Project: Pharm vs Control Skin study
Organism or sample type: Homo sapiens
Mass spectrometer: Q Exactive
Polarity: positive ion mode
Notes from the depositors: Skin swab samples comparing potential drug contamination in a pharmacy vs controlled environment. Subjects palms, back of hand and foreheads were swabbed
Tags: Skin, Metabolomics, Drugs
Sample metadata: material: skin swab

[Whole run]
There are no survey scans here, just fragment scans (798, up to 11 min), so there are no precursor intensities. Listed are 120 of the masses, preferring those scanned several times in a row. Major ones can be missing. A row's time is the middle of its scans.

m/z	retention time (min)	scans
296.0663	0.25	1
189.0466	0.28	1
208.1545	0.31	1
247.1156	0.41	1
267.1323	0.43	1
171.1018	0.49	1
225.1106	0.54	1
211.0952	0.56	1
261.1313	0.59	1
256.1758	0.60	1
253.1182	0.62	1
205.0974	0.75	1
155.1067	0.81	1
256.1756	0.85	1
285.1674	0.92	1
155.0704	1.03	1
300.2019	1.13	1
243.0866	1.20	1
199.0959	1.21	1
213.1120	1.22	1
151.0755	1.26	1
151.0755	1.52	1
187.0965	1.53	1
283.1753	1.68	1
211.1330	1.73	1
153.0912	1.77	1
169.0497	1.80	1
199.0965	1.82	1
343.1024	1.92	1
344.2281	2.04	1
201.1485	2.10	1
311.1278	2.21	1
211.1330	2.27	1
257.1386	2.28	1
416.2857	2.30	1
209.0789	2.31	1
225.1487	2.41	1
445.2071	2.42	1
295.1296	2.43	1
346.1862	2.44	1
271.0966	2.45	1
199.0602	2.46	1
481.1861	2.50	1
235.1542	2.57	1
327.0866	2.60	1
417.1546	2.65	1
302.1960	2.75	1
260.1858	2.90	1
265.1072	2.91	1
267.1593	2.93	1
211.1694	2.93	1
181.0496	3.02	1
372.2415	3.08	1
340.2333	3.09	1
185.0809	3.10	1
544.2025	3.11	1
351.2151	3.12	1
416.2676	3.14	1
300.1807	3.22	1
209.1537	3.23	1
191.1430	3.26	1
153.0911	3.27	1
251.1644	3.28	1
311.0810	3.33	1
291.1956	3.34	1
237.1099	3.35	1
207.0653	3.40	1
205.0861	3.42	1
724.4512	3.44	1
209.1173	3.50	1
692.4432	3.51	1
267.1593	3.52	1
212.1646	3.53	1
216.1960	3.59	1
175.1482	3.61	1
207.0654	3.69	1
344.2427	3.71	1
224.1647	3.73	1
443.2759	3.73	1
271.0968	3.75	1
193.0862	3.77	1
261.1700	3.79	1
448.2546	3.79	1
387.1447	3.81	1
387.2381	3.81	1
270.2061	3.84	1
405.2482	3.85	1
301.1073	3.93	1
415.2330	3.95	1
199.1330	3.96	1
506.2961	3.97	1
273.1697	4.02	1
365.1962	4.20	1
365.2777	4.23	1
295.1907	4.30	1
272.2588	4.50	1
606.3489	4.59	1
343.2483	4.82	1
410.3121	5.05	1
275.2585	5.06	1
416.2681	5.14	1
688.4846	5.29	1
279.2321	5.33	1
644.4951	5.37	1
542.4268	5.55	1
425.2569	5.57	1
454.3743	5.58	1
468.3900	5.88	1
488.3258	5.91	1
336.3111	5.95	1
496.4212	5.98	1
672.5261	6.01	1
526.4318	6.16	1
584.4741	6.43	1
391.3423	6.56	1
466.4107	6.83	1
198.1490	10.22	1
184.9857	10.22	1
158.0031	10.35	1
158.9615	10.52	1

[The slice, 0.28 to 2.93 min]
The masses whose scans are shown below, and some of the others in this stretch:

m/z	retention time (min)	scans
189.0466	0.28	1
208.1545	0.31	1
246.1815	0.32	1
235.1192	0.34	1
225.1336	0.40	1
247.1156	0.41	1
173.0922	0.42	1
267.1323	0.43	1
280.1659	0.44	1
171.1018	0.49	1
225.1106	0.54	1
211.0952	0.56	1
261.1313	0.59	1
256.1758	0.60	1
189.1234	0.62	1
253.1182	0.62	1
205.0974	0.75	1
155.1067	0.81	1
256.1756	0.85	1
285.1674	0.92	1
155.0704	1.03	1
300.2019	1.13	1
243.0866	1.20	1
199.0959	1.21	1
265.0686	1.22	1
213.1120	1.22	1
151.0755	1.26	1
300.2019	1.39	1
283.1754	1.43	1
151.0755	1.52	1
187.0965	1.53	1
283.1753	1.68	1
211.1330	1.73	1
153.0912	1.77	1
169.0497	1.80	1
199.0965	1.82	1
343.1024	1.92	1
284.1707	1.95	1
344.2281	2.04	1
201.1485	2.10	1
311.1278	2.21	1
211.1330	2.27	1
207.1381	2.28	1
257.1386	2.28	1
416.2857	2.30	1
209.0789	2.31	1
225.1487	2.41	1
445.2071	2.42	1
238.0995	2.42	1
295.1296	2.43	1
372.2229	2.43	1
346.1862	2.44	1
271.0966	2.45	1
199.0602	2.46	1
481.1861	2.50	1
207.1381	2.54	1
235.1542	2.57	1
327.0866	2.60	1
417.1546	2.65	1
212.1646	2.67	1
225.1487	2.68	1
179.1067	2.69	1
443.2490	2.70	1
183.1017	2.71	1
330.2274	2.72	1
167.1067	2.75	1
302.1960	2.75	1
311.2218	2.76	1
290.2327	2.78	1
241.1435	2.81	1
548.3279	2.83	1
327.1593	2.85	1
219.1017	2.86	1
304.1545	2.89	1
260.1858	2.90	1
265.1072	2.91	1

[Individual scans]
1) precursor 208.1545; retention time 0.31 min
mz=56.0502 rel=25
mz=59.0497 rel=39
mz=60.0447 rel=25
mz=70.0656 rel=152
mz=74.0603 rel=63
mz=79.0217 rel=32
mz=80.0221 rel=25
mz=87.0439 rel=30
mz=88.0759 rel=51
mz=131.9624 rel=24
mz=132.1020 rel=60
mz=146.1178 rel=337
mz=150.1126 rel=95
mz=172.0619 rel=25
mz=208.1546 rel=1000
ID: The ion is C9H22NO4+. Estimated probability 1.00.
Annotated peaks: 56.0502 C3H6N+ | 59.0497 C3H7O+ | 60.0447 C2H6NO+ | 70.0656 C4H8N+ | 74.0603 C3H8NO+ | 87.0439 C4H7O2+ | 88.0759 C4H10NO+ | 132.1020 C6H14NO2+ | 146.1178 C7H16NO2+ | 150.1126 C6H16NO3+ | 208.1546 C9H22NO4+ (precursor)

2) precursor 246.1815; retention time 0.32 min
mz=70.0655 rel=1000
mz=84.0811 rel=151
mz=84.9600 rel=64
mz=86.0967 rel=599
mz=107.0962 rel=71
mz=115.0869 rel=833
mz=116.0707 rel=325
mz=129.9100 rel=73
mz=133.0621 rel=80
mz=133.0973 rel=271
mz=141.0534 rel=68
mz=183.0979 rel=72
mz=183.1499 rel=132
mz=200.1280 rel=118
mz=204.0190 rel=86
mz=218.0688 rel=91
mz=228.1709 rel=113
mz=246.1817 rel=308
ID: C11H24N3O3+; most likely C11H23N3O3 as [M+H]+. No structure assigned. Estimated probability 0.97. Class: Carboxylic acids and derivatives.
Chance of each structure for C11H23N3O3 [M+H]+: 2-[[(2R)-2,5-diaminopentanoyl]amino]-4-methylpentanoic acid, CC(C)CC(NC(=O)C(N)CCCN)C(=O)O (in silico) 6% | CC(C)CC(N)C(=O)NC(CCCN)C(=O)O (in silico) 5% | 2-[[(2S)-2,5-diaminopentanoyl]amino]-3-methylpentanoic acid, CCC(C)C(NC(=O)C(N)CCCN)C(=O)O (in silico) 3% | not listed 86%
Annotated peaks: 70.0655 C4H8N+ | 84.0811 C5H10N+ | 86.0967 C5H12N+ | 115.0869 C5H11N2O+ | 116.0707 C5H10NO2+ | 133.0973 C5H13N2O2+ | 183.1499 C10H19N2O+ | 200.1280 C10H18NO3+ | 228.1709 C11H22N3O2+ | 246.1817 C11H24N3O3+ (precursor)

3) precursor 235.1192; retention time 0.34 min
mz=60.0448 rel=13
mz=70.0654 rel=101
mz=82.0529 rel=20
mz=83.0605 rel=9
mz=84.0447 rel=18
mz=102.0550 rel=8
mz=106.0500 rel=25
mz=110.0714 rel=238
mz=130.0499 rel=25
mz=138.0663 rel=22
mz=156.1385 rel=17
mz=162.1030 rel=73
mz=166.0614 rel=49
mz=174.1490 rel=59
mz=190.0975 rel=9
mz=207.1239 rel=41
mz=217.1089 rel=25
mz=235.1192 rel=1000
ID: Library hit: Cyclo(his-pro); C11H14N4O2; [M+H]+; C12CCCN1C(=O)C(Cc1cnc[nH]1)NC2=O. Belongs to Carboxylic acids and derivatives.
Annotated peaks: 70.0654 C4H8N+ | 110.0714 C5H8N3+ | 138.0663 C6H8N3O+ | 162.1030 C9H12N3+ | 166.0614 C7H8N3O2+ | 190.0975 C10H12N3O+ | 207.1239 C10H15N4O+ | 217.1089 C11H13N4O+ | 235.1192 C11H15N4O2+ (precursor)

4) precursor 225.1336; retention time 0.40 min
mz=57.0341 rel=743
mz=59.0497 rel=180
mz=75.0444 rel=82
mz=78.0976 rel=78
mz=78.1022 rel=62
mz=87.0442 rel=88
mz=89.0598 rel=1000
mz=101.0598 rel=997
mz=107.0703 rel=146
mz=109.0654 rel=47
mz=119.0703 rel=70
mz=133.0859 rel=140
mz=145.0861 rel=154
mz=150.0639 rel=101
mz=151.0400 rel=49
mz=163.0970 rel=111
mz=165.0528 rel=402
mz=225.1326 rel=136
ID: C9H21O6+; most likely C9H20O6 as [M+H]+. No structure assigned. Estimated probability 0.94.
Chance of each structure for C9H20O6 [M+H]+: 3-[2-[2-(2-hydroxyethoxy)ethoxy]ethoxy]propane-1,2-diol, OCCOCCOCCOCC(O)CO 22% | OCCOCCOCC(O)COCCO 9% | 2-[2,3-bis(2-hydroxyethoxy)propoxy]ethanol, OCCOCC(COCCO)OCCO 4% | not listed 65%
Annotated peaks: 57.0341 C3H5O+ | 59.0497 C3H7O+ | 75.0444 C3H7O2+ | 87.0442 C4H7O2+ | 89.0598 C4H9O2+ | 101.0598 C5H9O2+ | 107.0703 C4H11O3+ | 109.0654 C7H9O+ | 119.0703 C5H11O3+ | 133.0859 C6H13O3+ | 145.0861 C7H13O3+ | 163.0970 C7H15O4+ | 225.1326 C9H21O6+ (precursor)

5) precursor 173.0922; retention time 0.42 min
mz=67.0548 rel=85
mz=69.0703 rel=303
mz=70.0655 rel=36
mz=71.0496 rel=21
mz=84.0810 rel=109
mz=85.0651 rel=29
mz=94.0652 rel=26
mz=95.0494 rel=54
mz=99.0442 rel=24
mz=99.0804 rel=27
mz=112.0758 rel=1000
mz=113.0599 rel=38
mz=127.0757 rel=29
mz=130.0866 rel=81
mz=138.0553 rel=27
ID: C7H13N2O3+; most likely C7H12N2O3 as [M+H]+. No structure assigned. Estimated probability 0.73.
Annotated peaks: 67.0548 C5H7+ | 69.0703 C5H9+ | 84.0810 C5H10N+ | 95.0494 C6H7O+ | 112.0758 C6H10NO+ | 130.0866 C6H12NO2+

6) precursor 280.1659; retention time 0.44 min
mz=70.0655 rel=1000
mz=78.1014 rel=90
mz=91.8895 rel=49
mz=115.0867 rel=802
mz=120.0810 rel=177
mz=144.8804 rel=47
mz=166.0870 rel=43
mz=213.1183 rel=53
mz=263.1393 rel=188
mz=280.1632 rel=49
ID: C14H22N3O3+; most likely C14H21N3O3 as [M+H]+. No structure assigned. Estimated probability 1.00. Class: Carboxylic acids and derivatives.
Chance of each structure for C14H21N3O3 [M+H]+: 2-[[(2R)-2,5-diaminopentanoyl]amino]-3-phenylpropanoic acid, NCCCC(N)C(=O)NC(Cc1ccccc1)C(=O)O (in silico) 16% | not listed 84%
Annotated peaks: 70.0655 C4H8N+ | 115.0867 C5H11N2O+ | 120.0810 C8H10N+ | 166.0870 C9H12NO2+ | 263.1393 C14H19N2O3+ | 280.1632 C14H22N3O3+ (precursor)

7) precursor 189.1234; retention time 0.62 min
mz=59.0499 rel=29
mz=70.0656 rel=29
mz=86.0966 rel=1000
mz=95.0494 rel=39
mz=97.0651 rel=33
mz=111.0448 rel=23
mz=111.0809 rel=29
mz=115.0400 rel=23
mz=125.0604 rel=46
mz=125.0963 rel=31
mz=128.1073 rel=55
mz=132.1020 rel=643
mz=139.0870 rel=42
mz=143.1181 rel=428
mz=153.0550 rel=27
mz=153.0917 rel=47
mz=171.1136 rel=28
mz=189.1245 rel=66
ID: C8H17N2O3+; most likely C8H16N2O3 as [M+H]+. No structure assigned. Estimated probability 0.95.
Chance of each structure for C8H16N2O3 [M+H]+: Gly-Ile, CCC(C)C(NC(=O)CN)C(=O)O 15% | Gly-Leu, CC(C)CC(NC(=O)CN)C(=O)O 12% | not listed 73%
Annotated peaks: 86.0966 C5H12N+ | 125.0604 C7H9O2+ | 128.1073 C7H14NO+ | 132.1020 C6H14NO2+ | 139.0870 C7H11N2O+ | 143.1181 C7H15N2O+ | 189.1245 C8H17N2O3+ (precursor)

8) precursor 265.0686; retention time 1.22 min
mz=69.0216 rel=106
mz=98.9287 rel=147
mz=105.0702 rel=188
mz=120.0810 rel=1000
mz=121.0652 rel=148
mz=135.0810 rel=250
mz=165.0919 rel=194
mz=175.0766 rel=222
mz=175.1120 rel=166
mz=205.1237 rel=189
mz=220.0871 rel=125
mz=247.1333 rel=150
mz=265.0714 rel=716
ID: Low-mass fragments fit 135.0810 C9H11O+, 121.0652 C8H9O+, 105.0702 C8H9+.

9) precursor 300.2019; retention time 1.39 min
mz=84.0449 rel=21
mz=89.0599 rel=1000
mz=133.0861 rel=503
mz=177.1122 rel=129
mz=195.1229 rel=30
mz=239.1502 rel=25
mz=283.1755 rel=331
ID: [M+NH4]+ of C12H26O7: Hexaethylene glycol, OCCOCCOCCOCCOCCOCCO. Estimated probability 0.95. Class: Organooxygen compounds.
Chance of each structure for C12H26O7 [M+NH4]+: Hexaethylene glycol, OCCOCCOCCOCCOCCOCCO 95% | not listed 5%
Annotated peaks: 89.0599 C4H9O2+ (piece *CCOCCO) | 133.0861 C6H13O3+ (piece *CCOCCOCCO) | 283.1755 C12H27O7+

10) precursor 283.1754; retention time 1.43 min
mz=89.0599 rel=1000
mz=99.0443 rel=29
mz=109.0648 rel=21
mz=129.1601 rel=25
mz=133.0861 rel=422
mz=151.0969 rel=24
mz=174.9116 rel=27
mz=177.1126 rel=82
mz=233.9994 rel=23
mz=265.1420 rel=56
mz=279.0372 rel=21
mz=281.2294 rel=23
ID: Comes out with scan 9, and the two masses fit one molecule, C12H26O7, as [M+NH4]+ there and [M+H]+ here. The ion is then C12H27O7+.
Annotated peaks: 89.0599 C4H9O2+ | 133.0861 C6H13O3+ | 177.1126 C8H17O4+

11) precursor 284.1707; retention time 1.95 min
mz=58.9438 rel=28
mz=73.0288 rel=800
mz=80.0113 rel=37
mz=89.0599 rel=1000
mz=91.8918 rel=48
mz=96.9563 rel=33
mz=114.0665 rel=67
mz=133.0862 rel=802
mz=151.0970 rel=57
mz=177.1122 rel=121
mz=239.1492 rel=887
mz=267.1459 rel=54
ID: C11H26NO7+; most likely C11H22O7 as [M+NH4]+. No structure assigned. Estimated probability 0.93. Class: Carboxylic acids and derivatives.
Chance of each structure for C11H22O7 [M+NH4]+: O=COCCOCCOCCOCCOCCO (in silico) 21% | not listed 79%
Annotated peaks: 73.0288 C3H5O2+ | 89.0599 C4H9O2+ | 133.0862 C6H13O3+ | 151.0970 C6H15O4+ | 177.1122 C8H17O4+ | 239.1492 C10H23O6+

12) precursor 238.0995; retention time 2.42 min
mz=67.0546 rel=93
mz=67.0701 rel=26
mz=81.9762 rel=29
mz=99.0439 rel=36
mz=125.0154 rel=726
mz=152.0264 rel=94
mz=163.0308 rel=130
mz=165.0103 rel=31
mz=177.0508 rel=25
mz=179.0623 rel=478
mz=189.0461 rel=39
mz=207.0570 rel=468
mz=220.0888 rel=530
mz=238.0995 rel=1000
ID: [M+H]+, C13H16ClNO, CNC1(c2ccccc2Cl)CCCCC1=O, Ketamine [level 2].
Annotated peaks: 67.0546 C5H7+ | 125.0154 C7H6Cl+ chlorobenzyl | 152.0264 C8H7ClN+ | 163.0308 C10H8Cl+ | 165.0103 C9H6ClO+ | 179.0623 C11H12Cl+ | 189.0461 C12H10Cl+ | 207.0570 C12H12ClO+ | 220.0888 C13H15ClN+ | 238.0995 C13H17ClNO+ (precursor)

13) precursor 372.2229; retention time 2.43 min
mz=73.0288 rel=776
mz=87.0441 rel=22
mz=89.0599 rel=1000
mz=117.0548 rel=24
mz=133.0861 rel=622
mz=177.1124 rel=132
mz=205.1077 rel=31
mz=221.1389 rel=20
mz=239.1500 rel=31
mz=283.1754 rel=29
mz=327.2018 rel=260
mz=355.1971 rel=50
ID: C15H34NO9+; most likely C15H30O9 as [M+NH4]+. No structure assigned. Estimated probability 0.99. Class: Carboxylic acids and derivatives.
Chance of each structure for C15H30O9 [M+NH4]+: O=COCCOCCOCCOCCOCCOCCOCCO (in silico) 22% | O=C(O)CCOCCOCCOCCOCCOCCOCCO 5% | not listed 73%
Annotated peaks: 73.0288 C3H5O2+ | 89.0599 C4H9O2+ | 133.0861 C6H13O3+ | 177.1124 C8H17O4+ | 327.2018 C14H31O8+ | 355.1971 C15H31O9+

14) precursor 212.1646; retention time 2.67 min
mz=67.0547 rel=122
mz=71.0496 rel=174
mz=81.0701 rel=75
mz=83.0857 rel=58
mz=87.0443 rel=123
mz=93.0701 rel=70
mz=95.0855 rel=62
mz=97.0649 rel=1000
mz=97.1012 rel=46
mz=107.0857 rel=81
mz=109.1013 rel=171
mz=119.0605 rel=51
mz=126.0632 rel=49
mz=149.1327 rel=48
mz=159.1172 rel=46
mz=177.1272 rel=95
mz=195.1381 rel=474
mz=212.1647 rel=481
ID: The ion is C12H22NO2+. Estimated probability 0.99.
Annotated peaks: 67.0547 C5H7+ | 71.0496 C4H7O+ | 81.0701 C6H9+ | 83.0857 C6H11+ | 87.0443 C4H7O2+ | 93.0701 C7H9+ | 95.0855 C7H11+ | 97.0649 C6H9O+ | 97.1012 C7H13+ | 107.0857 C8H11+ | 109.1013 C8H13+ | 149.1327 C11H17+ | 159.1172 C12H15+ | 177.1272 C12H17O+ | 195.1381 C12H19O2+ | 212.1647 C12H22NO2+ (precursor)

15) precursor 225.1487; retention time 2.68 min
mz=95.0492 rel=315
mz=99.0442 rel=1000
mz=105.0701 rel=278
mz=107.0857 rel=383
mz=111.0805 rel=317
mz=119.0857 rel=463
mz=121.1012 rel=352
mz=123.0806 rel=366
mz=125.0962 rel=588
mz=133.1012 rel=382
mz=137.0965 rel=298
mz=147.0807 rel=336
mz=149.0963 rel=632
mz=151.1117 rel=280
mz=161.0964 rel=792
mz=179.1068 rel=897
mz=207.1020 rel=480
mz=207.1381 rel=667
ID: C13H21O3+; most likely C13H20O3 as [M+H]+. No structure assigned. Estimated probability 0.88.
Annotated peaks: 95.0492 C6H7O+ | 99.0442 C5H7O2+ | 105.0701 C8H9+ | 107.0857 C8H11+ | 111.0805 C7H11O+ | 119.0857 C9H11+ | 121.1012 C9H13+ | 123.0806 C8H11O+ | 125.0962 C8H13O+ | 133.1012 C10H13+ | 137.0965 C9H13O+ | 147.0807 C10H11O+ | 149.0963 C10H13O+ | 151.1117 C10H15O+ | 161.0964 C11H13O+ | 179.1068 C11H15O2+ | 207.1381 C13H19O2+

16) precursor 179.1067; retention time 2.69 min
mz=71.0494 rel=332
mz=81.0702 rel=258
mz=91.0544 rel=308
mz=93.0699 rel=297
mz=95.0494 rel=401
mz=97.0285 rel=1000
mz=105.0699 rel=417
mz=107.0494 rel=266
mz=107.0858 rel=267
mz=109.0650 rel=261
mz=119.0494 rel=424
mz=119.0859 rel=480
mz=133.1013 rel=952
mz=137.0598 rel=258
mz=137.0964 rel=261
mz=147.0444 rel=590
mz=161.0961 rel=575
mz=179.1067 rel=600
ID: C11H15O2+; most likely C11H14O2 as [M+H]+. No structure assigned. Estimated probability 0.74.
Chance of each structure: Loliolide, CC1(C)CC(O)CC2(C)OC(=O)C=C12 as [M+H-H2O]+ 19% | 4a,7-dimethyl-6,8a-dihydro-5H-chromen-2-one, CC1=CC2OC(=O)C=CC2(C)CC1 as [M+H]+ 4% | not listed 77%
Annotated peaks: 71.0494 C4H7O+ | 81.0702 C6H9+ | 91.0544 C7H7+ | 93.0699 C7H9+ | 95.0494 C6H7O+ | 97.0285 C5H5O2+ | 105.0699 C8H9+ | 107.0494 C7H7O+ | 107.0858 C8H11+ | 109.0650 C7H9O+ | 119.0494 C8H7O+ | 119.0859 C9H11+ | 133.1013 C10H13+ | 137.0598 C8H9O2+ | 137.0964 C9H13O+ | 161.0961 C11H13O+ | 179.1067 C11H15O2+ (precursor)

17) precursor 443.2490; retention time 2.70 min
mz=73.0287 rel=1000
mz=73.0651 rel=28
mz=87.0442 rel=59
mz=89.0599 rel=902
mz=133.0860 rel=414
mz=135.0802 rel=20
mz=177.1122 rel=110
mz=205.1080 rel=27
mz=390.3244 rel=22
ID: C19H39O11+; most likely C19H38O11 as [M+H]+. No structure assigned. Estimated probability 0.76.
Chance of each structure for C19H38O11 [M+H]+: O=COCCOCCOCCOCCOCCOCCOCCOCCOCCO (in silico) 17% | O=C(O)CCOCCOCCOCCOCCOCCOCCOCCOCCO 5% | not listed 78%
Annotated peaks: 73.0287 C3H5O2+ | 87.0442 C4H7O2+ | 89.0599 C4H9O2+ | 133.0860 C6H13O3+ | 177.1122 C8H17O4+

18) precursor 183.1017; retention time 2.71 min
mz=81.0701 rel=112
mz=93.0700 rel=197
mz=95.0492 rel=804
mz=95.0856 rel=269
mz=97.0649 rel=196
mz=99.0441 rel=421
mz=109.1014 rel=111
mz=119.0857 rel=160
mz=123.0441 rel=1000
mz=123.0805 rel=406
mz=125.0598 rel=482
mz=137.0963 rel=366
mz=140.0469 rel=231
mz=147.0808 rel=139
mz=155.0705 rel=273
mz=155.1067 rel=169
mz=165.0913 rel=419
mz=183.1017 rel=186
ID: The ion is C10H15O3+. Estimated probability 1.00.
Annotated peaks: 81.0701 C6H9+ | 93.0700 C7H9+ | 95.0492 C6H7O+ | 95.0856 C7H11+ | 97.0649 C6H9O+ | 99.0441 C5H7O2+ | 109.1014 C8H13+ | 119.0857 C9H11+ | 123.0441 C7H7O2+ | 123.0805 C8H11O+ | 125.0598 C7H9O2+ | 137.0963 C9H13O+ | 140.0469 C7H8O3+• | 147.0808 C10H11O+ | 155.0705 C8H11O3+ | 155.1067 C9H15O2+ | 165.0913 C10H13O2+ | 183.1017 C10H15O3+ (precursor)

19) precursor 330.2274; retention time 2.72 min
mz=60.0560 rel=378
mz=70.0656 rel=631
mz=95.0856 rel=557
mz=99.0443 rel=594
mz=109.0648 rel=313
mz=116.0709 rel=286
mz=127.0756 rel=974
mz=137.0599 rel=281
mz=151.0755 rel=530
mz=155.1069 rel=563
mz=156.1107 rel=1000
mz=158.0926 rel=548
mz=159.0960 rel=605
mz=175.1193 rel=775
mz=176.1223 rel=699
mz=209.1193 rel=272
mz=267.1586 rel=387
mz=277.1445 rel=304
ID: Low-mass fragments fit 155.1069 C9H15O2+, 127.0756 C7H11O2+, 116.0709 C5H10NO2+, 109.0648 C7H9O+, 99.0443 C5H7O2+, 95.0856 C7H11+, 70.0656 C4H8N+. Often a marker: 70.0656 (proline immonium); isomers are possible.

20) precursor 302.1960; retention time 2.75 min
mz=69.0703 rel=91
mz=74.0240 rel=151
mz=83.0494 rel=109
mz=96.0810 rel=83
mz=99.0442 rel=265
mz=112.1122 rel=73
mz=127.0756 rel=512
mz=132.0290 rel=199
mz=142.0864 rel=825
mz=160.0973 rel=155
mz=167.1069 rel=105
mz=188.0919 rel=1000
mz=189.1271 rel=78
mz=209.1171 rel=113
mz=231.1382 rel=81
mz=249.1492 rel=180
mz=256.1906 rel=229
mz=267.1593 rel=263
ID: C15H28NO5+; most likely C15H27NO5 as [M+H]+. No structure assigned. Estimated probability 0.93. Class: Carboxylic acids and derivatives.
Annotated peaks: 69.0703 C5H9+ | 74.0240 C2H4NO2+ | 83.0494 C5H7O+ | 96.0810 C6H10N+ | 99.0442 C5H7O2+ | 112.1122 C7H14N+ | 127.0756 C7H11O2+ | 132.0290 C4H6NO4+ | 142.0864 C7H12NO2+ | 160.0973 C7H14NO3+ | 167.1069 C10H15O2+ | 188.0919 C8H14NO4+ | 189.1271 C13H17O+ | 209.1171 C12H17O3+ | 231.1382 C15H19O2+ | 249.1492 C15H21O3+ | 256.1906 C14H26NO3+ | 267.1593 C15H23O4+

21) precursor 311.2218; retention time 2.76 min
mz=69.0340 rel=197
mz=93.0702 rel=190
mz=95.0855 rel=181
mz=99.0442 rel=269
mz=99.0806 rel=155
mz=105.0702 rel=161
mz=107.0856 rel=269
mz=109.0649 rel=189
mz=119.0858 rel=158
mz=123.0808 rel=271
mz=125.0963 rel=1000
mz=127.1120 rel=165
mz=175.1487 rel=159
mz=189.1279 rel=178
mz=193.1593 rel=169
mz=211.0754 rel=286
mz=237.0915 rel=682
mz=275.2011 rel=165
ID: Tentatively the lipid FA 18:3;O2 (C18H30O4, [M+H]+). Estimated probability 0.57.
Annotated peaks: 69.0340 C4H5O+ | 93.0702 C7H9+ | 95.0855 C7H11+ | 99.0442 C5H7O2+ | 99.0806 C6H11O+ | 105.0702 C8H9+ | 107.0856 C8H11+ | 109.0649 C7H9O+ | 119.0858 C9H11+ | 123.0808 C8H11O+ | 125.0963 C8H13O+ | 127.1120 C8H15O+ | 175.1487 C13H19+ | 193.1593 C13H21O+ | 275.2011 C18H27O2+

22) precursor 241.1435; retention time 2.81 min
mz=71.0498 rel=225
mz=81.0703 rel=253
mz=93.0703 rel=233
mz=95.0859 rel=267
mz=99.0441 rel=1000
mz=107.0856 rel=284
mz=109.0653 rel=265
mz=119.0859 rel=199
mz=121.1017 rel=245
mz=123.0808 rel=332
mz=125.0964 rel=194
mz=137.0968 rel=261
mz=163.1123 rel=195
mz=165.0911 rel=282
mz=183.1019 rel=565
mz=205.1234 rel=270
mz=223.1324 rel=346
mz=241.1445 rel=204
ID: C13H21O4+; most likely C13H20O4 as [M+H]+. No structure assigned. Estimated probability 0.75.
Annotated peaks: 71.0498 C4H7O+ | 81.0703 C6H9+ | 93.0703 C7H9+ | 95.0859 C7H11+ | 99.0441 C5H7O2+ | 107.0856 C8H11+ | 109.0653 C7H9O+ | 119.0859 C9H11+ | 121.1017 C9H13+ | 123.0808 C8H11O+ | 125.0964 C8H13O+ | 137.0968 C9H13O+ | 163.1123 C11H15O+ | 165.0911 C10H13O2+ | 183.1019 C10H15O3+ | 205.1234 C13H17O2+ | 223.1324 C13H19O3+ | 241.1445 C13H21O4+ (precursor)

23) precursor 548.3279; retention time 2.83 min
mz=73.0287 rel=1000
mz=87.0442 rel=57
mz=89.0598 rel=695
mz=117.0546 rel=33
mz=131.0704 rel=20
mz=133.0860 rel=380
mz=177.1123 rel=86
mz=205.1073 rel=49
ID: C23H50NO13+; most likely C23H46O13 as [M+NH4]+. No structure assigned. Estimated probability 0.88. Class: Carboxylic acids and derivatives.
Chance of each structure for C23H46O13 [M+NH4]+: O=COCCOCCOCCOCCOCCOCCOCCOCCOCCOCCOCCO (in silico) 20% | not listed 80%
Annotated peaks: 73.0287 C3H5O2+ | 87.0442 C4H7O2+ | 89.0598 C4H9O2+ | 133.0860 C6H13O3+ | 177.1123 C8H17O4+ | 205.1073 C9H17O5+

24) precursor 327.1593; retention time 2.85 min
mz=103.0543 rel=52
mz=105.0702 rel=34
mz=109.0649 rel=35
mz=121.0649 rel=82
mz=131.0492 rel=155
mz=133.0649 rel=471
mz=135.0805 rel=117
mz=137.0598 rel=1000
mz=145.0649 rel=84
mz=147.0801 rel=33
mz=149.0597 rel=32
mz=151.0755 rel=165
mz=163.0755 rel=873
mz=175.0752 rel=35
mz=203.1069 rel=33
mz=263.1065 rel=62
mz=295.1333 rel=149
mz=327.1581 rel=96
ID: The ion is C20H23O4+. Estimated probability 1.00.
Annotated peaks: 103.0543 C8H7+ | 121.0649 C8H9O+ | 131.0492 C9H7O+ | 133.0649 C9H9O+ | 135.0805 C9H11O+ | 137.0598 C8H9O2+ | 145.0649 C10H9O+ | 151.0755 C9H11O2+ | 163.0755 C10H11O2+ | 263.1065 C18H15O2+ | 295.1333 C19H19O3+ | 327.1581 C20H23O4+ (precursor)

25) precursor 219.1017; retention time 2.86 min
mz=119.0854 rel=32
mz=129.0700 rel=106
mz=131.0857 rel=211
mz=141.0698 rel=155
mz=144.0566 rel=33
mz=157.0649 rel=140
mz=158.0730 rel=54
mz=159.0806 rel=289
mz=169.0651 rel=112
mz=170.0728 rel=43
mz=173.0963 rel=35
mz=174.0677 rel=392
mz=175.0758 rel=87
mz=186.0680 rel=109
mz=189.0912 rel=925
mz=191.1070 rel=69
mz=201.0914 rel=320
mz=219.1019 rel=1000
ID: The ion is C13H15O3+. Estimated probability 1.00.
Annotated peaks: 129.0700 C10H9+ | 131.0857 C10H11+ | 141.0698 C11H9+ | 157.0649 C11H9O+ | 159.0806 C11H11O+ | 169.0651 C12H9O+ | 174.0677 C11H10O2+• | 175.0758 C11H11O2+ | 186.0680 C12H10O2+• | 189.0912 C12H13O2+ | 191.1070 C12H15O2+ | 201.0914 C13H13O2+ | 219.1019 C13H15O3+ (precursor)

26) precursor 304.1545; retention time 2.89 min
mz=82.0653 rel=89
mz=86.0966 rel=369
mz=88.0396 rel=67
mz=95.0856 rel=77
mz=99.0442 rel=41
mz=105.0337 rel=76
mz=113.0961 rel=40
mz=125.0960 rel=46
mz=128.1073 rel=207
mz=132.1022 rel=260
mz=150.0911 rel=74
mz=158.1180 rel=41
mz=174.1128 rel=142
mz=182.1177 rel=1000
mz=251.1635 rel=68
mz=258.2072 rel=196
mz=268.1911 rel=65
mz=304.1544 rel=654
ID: Likely Cocaine, COC(=O)C1C(OC(=O)c2ccccc2)CC2CCC1N2C (C17H21NO4, [M+H]+). Estimated probability 0.78. Class: Benzene and substituted derivatives.
Chance of each structure for C17H21NO4 [M+H]+: Cocaine, COC(=O)C1C(OC(=O)c2ccccc2)CC2CCC1N2C 78% | COC(=O)C1(OC(=O)c2ccccc2)CC2CCC(C1)N2C 3% | COC(=O)C1CC(OC(=O)c2ccccc2)C2CCC1N2C 3% | not listed 16%
Annotated peaks: 82.0653 C5H8N+ | 86.0966 C5H12N+ | 88.0396 C3H6NO2+ | 95.0856 C7H11+ | 99.0442 C5H7O2+ | 105.0337 C7H5O+ benzoyl | 113.0961 C7H13O+ | 125.0960 C8H13O+ | 128.1073 C7H14NO+ | 132.1022 C6H14NO2+ | 150.0911 C9H12NO+ | 158.1180 C8H16NO2+ | 174.1128 C8H16NO3+ | 182.1177 C10H16NO2+ (piece *C1CC2CCC(C1C(=O)OC)N2C) | 304.1544 C17H22NO4+ (precursor)

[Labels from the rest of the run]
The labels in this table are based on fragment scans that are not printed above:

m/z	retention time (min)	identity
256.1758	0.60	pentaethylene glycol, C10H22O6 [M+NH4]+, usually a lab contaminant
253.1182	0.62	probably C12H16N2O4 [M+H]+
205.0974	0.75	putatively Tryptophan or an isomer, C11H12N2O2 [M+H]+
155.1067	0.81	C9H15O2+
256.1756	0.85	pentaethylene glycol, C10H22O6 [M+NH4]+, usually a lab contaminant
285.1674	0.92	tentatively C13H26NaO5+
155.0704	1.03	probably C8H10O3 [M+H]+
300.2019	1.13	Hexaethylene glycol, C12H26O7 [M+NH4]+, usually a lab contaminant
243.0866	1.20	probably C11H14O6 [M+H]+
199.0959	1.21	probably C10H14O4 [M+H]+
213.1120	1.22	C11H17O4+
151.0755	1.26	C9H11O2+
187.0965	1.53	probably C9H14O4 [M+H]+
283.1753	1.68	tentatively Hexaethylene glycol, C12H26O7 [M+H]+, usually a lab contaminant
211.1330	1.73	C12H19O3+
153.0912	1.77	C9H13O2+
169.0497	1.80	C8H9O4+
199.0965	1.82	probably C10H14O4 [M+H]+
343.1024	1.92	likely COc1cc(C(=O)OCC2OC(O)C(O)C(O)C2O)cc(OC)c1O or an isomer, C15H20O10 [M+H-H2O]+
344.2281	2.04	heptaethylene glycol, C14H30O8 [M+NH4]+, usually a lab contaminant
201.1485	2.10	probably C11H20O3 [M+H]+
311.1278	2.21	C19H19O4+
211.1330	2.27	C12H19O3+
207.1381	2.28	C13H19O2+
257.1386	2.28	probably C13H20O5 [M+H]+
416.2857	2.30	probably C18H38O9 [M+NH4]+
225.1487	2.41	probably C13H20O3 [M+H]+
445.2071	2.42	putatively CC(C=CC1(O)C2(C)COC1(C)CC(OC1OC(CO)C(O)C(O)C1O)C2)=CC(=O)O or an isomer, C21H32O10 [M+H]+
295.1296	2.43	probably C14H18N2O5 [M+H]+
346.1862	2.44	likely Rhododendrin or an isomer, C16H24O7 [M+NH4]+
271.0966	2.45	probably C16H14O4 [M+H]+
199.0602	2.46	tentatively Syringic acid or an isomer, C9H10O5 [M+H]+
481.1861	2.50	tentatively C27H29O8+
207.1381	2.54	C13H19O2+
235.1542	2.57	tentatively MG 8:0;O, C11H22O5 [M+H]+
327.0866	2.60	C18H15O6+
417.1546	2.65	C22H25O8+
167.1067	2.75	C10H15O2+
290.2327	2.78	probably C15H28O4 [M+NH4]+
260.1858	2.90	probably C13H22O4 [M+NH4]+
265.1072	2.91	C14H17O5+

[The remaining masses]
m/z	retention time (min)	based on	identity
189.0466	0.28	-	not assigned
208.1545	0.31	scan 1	C9H22NO4+
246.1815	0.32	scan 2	probably C11H23N3O3 [M+H]+
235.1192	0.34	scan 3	putatively Cyclo(his-pro), C11H14N4O2 [M+H]+
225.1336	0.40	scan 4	probably C9H20O6 [M+H]+
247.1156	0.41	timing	probably [M+Na]+ of the molecule that gives 225.1336 (C9H20O6)
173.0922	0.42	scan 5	probably C7H12N2O3 [M+H]+
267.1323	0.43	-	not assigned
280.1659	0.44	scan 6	probably C14H21N3O3 [M+H]+
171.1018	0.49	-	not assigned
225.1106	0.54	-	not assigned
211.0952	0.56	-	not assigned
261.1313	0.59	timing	probably [M+Na]+ of the molecule that gives 256.1758 (pentaethylene glycol), usually a lab contaminant
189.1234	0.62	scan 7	probably C8H16N2O3 [M+H]+
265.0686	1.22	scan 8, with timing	probably [M+Na]+ of the molecule that gives 243.0866 (C11H14O6)
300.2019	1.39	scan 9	Hexaethylene glycol, C12H26O7 [M+NH4]+, usually a lab contaminant
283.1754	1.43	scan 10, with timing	probably [M+H]+ of the molecule that gives 300.2019 (Hexaethylene glycol), usually a lab contaminant
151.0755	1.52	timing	probably [M+H-2H2O]+ of the molecule that gives 187.0965 (C9H14O4)
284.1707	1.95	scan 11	probably C11H22O7 [M+NH4]+
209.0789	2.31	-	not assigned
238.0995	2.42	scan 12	putatively Ketamine, C13H16ClNO [M+H]+
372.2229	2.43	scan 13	probably C15H30O9 [M+NH4]+
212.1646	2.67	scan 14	C12H22NO2+
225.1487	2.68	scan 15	probably C13H20O3 [M+H]+
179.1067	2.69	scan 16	probably C11H14O2 [M+H]+
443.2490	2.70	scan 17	probably C19H38O11 [M+H]+
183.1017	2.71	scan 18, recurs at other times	C10H15O3+ (perhaps background, or a peak's tail)
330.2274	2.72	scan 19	not assigned
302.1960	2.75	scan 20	probably C15H27NO5 [M+H]+
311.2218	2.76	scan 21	tentatively FA 18:3;O2, C18H30O4 [M+H]+
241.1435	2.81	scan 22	probably C13H20O4 [M+H]+
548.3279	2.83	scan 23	probably C23H46O13 [M+NH4]+
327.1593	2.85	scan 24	C20H23O4+
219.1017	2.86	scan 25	C13H15O3+
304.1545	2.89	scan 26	likely Cocaine, C17H21NO4 [M+H]+

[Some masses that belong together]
- At 0.40 min, 2 masses probably come from one molecule, C9H20O6: 225.1336 [M+H]+ and 247.1156 [M+Na]+.
- At 0.60 min, 2 masses probably come from one molecule, pentaethylene glycol (C10H22O6), usually a lab contaminant: 256.1758 [M+NH4]+ and 261.1313 [M+Na]+.
- At 1.20 min, 2 masses probably come from one molecule, C11H14O6: 243.0866 [M+H]+ and 265.0686 [M+Na]+.
- At 1.39 min, 2 masses probably come from one molecule, Hexaethylene glycol (C12H26O7), usually a lab contaminant: 300.2019 [M+NH4]+ and 283.1754 [M+H]+.
- At 1.53 min, 2 masses probably come from one molecule, C9H14O4: 187.0965 [M+H]+ and 151.0755 [M+H-2H2O]+.